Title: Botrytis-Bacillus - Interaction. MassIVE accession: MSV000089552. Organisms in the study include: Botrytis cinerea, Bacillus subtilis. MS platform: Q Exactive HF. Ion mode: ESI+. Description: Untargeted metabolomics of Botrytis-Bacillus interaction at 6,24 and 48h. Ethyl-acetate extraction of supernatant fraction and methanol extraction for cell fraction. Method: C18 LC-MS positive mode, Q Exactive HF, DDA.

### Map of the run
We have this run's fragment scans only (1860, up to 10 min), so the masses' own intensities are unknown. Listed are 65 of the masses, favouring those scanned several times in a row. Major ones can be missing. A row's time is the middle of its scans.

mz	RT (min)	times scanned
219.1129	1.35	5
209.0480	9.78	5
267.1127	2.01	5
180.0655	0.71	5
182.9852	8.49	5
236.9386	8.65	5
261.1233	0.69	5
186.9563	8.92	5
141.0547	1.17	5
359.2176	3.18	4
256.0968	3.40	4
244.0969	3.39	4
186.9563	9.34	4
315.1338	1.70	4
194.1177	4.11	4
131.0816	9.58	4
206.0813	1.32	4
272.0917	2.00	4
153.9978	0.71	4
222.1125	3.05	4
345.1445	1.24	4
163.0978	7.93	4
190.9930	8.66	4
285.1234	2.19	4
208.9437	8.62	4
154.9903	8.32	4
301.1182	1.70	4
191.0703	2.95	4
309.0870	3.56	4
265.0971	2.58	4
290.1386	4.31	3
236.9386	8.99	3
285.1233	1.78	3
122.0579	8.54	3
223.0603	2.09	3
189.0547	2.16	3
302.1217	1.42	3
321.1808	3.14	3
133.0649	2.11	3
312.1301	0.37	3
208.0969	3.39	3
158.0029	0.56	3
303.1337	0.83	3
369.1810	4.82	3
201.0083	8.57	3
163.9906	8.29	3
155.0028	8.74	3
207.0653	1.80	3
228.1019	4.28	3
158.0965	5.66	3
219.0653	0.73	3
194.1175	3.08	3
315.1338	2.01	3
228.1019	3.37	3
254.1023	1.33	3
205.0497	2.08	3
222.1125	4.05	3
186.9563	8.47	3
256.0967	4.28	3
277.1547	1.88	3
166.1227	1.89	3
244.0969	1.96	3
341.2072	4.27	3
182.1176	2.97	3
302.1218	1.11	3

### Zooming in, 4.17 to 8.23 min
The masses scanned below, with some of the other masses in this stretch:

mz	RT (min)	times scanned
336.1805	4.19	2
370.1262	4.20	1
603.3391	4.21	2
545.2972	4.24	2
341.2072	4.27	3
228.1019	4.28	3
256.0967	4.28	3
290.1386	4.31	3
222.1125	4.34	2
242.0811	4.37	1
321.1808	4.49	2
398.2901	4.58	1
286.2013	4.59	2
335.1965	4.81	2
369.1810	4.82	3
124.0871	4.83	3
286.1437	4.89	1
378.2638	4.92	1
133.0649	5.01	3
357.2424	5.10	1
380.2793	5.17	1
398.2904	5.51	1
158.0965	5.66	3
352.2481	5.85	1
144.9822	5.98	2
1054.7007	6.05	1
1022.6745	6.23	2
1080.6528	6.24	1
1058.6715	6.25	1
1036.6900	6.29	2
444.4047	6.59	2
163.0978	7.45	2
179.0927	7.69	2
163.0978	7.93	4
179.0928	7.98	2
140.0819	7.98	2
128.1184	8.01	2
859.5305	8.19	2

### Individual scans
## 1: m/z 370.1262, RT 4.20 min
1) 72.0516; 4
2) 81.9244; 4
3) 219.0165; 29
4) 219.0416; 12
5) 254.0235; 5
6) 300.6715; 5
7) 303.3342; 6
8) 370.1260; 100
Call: C18H21NNaO6+; most likely C18H21NO6 as [M+Na]+. No structure assigned. This ion alone may not settle the call.
Annotated peaks: 219.0416 C13H8NaO2+; 370.1260 C18H21NNaO6+ precursor

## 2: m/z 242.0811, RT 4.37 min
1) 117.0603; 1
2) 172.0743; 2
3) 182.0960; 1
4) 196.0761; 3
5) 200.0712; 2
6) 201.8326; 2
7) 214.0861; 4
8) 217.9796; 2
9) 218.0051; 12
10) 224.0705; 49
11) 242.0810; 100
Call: C14H12NO3+; most likely C14H11NO3 as [M+H]+. No structure assigned.
Possible structures for C14H11NO3 [M+H]+ (probability): 2-(2-hydroxyethyl)benzo[de]isoquinoline-1,3-dione, O=C1c2cccc3cccc(c23)C(=O)N1CCO, p=0.11; O=C(O)C=Cc1cc2cccc3c2n(c1=O)CC3, p=0.04; other, p=0.85
Annotated peaks: 196.0761 C13H10NO+; 200.0712 C12H10NO2+; 214.0861 C13H12NO2+; 224.0705 C14H10NO2+; 242.0810 C14H12NO3+ precursor

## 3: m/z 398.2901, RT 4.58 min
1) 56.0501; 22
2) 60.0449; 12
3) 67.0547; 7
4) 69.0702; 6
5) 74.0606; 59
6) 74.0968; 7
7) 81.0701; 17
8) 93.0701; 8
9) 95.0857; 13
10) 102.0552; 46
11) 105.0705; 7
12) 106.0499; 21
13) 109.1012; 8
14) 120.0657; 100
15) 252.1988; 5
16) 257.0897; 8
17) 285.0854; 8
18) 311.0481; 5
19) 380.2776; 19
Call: C22H40NO5+; most likely C22H39NO5 as [M+H]+. No structure assigned. Likely class: Carboxylic acids and derivatives.
Annotated peaks: 56.0501 C3H6N+; 60.0449 C2H6NO+; 67.0547 C5H7+; 69.0702 C5H9+; 74.0606 C3H8NO+; 74.0968 C4H12N+; 81.0701 C6H9+; 93.0701 C7H9+; 95.0857 C7H11+; 102.0552 C4H8NO2+; 105.0705 C8H9+; 106.0499 C3H8NO3+; 109.1012 C8H13+; 120.0657 C4H10NO3+

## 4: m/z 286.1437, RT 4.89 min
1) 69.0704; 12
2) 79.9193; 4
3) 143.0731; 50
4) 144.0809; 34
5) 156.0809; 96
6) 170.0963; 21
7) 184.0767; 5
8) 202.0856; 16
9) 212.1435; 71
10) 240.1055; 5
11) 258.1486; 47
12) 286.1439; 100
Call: C17H20NO3+; most likely C17H19NO3 as [M+H]+. No structure assigned.
Possible structures for C17H19NO3 [M+H]+ (probability): 2-[formyl(naphthalen-1-yl)amino]-4-methylpentanoic acid, CC(C)CC(C(=O)O)N(C=O)c1cccc2ccccc12, p=0.09; CC(C)CC(C(=O)O)N(C=O)c1ccc2ccccc2c1 (in silico), p=0.05; other, p=0.86
Annotated peaks: 69.0704 C5H9+; 143.0731 C10H9N+•; 144.0809 C10H10N+; 156.0809 C11H10N+; 170.0963 C12H12N+; 184.0767 C12H10NO+; 212.1435 C15H18N+; 258.1486 C16H20NO2+; 286.1439 C17H20NO3+ precursor

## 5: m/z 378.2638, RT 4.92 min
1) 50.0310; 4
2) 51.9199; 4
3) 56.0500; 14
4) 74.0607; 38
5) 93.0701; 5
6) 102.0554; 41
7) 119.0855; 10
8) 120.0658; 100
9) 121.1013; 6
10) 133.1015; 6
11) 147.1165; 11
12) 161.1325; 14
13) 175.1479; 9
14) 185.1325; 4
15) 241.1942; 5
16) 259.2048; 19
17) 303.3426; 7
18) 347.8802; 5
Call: Level 3: related to the [M+H]+ ion of Thr-C12:0, CCCCCCCCCCCC(=O)NC(C(=O)O)C(C)O, with +C6H4 (+76.0313 Da). So [M+H]+ of C22H35NO4. The formula is firmer than the structure.
Annotated peaks: 56.0500 C3H6N+; 74.0607 C3H8NO+; 102.0554 C4H8NO2+; 120.0658 C4H10NO3+; 133.1015 C10H13+; 147.1165 C11H15+; 161.1325 C12H17+; 185.1325 C14H17+

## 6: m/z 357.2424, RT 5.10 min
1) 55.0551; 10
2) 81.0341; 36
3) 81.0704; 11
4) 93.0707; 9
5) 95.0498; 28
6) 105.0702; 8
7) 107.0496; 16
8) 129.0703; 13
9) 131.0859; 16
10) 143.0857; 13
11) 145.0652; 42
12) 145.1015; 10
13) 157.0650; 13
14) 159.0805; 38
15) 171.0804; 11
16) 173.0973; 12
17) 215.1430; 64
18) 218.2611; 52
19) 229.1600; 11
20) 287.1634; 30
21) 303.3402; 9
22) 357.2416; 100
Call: Composition C23H33O3+; not identified further.
Annotated peaks: 55.0551 C4H7+; 81.0341 C5H5O+; 81.0704 C6H9+; 93.0707 C7H9+; 95.0498 C6H7O+; 105.0702 C8H9+; 107.0496 C7H7O+; 129.0703 C10H9+; 131.0859 C10H11+; 143.0857 C11H11+; 145.0652 C10H9O+; 145.1015 C11H13+; 157.0650 C11H9O+; 159.0805 C11H11O+; 171.0804 C12H11O+; 173.0973 C12H13O+; 215.1430 C15H19O+; 229.1600 C16H21O+; 357.2416 C23H33O3+ precursor

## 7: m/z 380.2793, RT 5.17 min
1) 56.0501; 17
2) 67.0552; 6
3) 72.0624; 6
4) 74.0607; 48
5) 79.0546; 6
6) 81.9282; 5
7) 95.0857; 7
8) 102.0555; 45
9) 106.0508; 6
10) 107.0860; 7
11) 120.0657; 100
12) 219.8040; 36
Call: C22H38NO4+; most likely C22H37NO4 as [M+H]+. No structure assigned. Likely class: Carboxylic acids and derivatives.
Annotated peaks: 56.0501 C3H6N+; 67.0552 C5H7+; 74.0607 C3H8NO+; 79.0546 C6H7+; 95.0857 C7H11+; 102.0555 C4H8NO2+; 106.0508 C3H8NO3+; 107.0860 C8H11+; 120.0657 C4H10NO3+

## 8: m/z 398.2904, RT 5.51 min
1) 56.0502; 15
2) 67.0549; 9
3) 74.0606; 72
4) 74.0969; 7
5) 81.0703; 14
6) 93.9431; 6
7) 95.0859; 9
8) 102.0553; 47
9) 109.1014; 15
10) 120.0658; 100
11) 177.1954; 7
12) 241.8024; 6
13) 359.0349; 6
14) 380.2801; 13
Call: C22H40NO5+; most likely C22H39NO5 as [M+H]+. No structure assigned. Likely class: Carboxylic acids and derivatives.
Annotated peaks: 56.0502 C3H6N+; 67.0549 C5H7+; 74.0606 C3H8NO+; 74.0969 C4H12N+; 81.0703 C6H9+; 95.0859 C7H11+; 102.0553 C4H8NO2+; 109.1014 C8H13+; 120.0658 C4H10NO3+; 380.2801 C22H38NO4+

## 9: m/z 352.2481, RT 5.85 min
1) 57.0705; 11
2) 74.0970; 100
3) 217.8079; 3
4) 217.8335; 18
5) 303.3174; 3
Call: Composition C20H34NO4+; not identified further.
Annotated peaks: 57.0705 C4H9+; 74.0970 C4H12N+

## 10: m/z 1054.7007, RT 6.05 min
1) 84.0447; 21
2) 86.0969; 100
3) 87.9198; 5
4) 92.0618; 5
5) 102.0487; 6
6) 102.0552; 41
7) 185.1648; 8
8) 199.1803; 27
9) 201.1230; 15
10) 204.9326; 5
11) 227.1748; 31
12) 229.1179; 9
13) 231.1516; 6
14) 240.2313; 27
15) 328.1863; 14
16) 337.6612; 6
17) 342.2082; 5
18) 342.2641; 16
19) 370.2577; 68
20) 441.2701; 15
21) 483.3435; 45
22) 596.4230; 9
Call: Composition C53H96N7O14+; not identified further. Likely class: Carboxylic acids and derivatives.
Annotated peaks: 84.0447 C4H6NO+; 86.0969 C5H12N+; 102.0552 C4H8NO2+; 185.1648 C10H21N2O+; 199.1803 C11H23N2O+; 201.1230 C9H17N2O3+; 229.1179 C10H17N2O4+; 328.1863 C13H24N6O4+•; 342.2641 C19H36NO4+; 370.2577 C16H32N7O3+; 441.2701 C20H41O10+; 483.3435 C26H47N2O6+; 596.4230 C27H58N5O9+

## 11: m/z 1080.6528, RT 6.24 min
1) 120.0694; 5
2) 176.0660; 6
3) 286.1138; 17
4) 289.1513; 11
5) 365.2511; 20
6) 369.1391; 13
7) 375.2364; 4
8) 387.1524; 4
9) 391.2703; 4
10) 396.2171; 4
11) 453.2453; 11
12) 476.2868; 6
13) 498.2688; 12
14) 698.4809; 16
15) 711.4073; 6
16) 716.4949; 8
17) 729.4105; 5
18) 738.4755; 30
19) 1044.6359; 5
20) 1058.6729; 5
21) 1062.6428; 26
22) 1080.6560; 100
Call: Neutral losses: H2O to 1062.6428, 2 H2O to 1044.6359.

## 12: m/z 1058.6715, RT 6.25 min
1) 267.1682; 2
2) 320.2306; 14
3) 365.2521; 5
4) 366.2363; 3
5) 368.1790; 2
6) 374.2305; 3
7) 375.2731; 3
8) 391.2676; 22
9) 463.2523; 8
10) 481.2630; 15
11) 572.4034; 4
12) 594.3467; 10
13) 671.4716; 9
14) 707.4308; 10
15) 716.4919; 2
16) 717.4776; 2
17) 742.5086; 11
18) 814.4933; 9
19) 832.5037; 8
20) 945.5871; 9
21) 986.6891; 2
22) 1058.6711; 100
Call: Composition C53H93N7NaO13+; not identified further. Likely class: Peptidomimetics.
Annotated peaks: 267.1682 C12H24N2NaO3+; 320.2306 C13H30N5O4+; 391.2676 C16H35N6O5+; 707.4308 C32H64N2NaO13+; 986.6891 C51H93N7NaO10+; 1058.6711 C53H93N7NaO13+ precursor

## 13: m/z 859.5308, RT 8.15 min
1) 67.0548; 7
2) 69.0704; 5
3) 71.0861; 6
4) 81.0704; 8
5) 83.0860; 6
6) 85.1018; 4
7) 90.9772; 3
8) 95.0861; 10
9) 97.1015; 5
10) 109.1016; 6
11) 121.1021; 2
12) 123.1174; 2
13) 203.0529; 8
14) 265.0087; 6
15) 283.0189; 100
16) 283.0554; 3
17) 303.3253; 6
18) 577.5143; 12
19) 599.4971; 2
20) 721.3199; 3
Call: C43H81NaO13P+; most likely C43H81O13P as [M+Na]+. No structure assigned. Likely class: Glycerophospholipids.
Annotated peaks: 67.0548 C5H7+; 69.0704 C5H9+; 71.0861 C5H11+; 81.0704 C6H9+; 83.0860 C6H11+; 95.0861 C7H11+; 97.1015 C7H13+; 109.1016 C8H13+; 203.0529 C6H12NaO6+; 265.0087 C6H11NaO8P+; 283.0189 C6H13NaO9P+

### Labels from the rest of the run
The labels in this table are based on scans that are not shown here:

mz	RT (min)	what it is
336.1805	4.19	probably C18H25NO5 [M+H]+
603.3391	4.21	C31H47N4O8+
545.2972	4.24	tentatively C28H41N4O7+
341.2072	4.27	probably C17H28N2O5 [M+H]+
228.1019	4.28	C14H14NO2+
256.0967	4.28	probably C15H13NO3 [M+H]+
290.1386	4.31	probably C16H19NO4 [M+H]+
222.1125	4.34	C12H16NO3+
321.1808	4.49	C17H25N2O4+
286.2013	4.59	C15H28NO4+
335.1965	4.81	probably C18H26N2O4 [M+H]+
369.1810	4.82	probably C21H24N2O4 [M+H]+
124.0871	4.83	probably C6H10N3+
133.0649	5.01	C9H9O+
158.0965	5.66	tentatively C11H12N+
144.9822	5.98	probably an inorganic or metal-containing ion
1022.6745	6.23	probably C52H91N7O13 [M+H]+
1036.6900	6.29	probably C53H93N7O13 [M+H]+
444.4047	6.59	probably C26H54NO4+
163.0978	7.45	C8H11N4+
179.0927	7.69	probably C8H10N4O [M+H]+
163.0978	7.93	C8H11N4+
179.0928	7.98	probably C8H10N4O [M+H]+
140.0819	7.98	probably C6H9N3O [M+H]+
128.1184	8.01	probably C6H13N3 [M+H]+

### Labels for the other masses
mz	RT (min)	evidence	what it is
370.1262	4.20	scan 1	probably C18H21NO6 [M+Na]+
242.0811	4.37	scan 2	probably C14H11NO3 [M+H]+
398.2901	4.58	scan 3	probably C22H39NO5 [M+H]+
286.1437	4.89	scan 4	probably C17H19NO3 [M+H]+
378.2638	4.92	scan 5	probably C22H35NO4 [M+H]+
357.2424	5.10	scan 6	C23H33O3+
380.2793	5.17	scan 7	probably C22H37NO4 [M+H]+
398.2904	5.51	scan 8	probably C22H39NO5 [M+H]+
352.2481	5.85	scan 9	C20H34NO4+
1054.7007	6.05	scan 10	C53H96N7O14+
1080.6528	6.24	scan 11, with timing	probably [M+2Na-H]+ of the molecule that gives 1036.6900 (C53H93N7O13)
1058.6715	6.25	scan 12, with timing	probably [M+Na]+ of the molecule that gives 1036.6900 (C53H93N7O13)
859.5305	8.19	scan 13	probably C43H81O13P [M+Na]+

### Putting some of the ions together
- At 6.29 min, 3 masses probably come from one molecule, C53H93N7O13: 1036.6900 [M+H]+, 1058.6715 [M+Na]+ and 1080.6528 [M+2Na-H]+.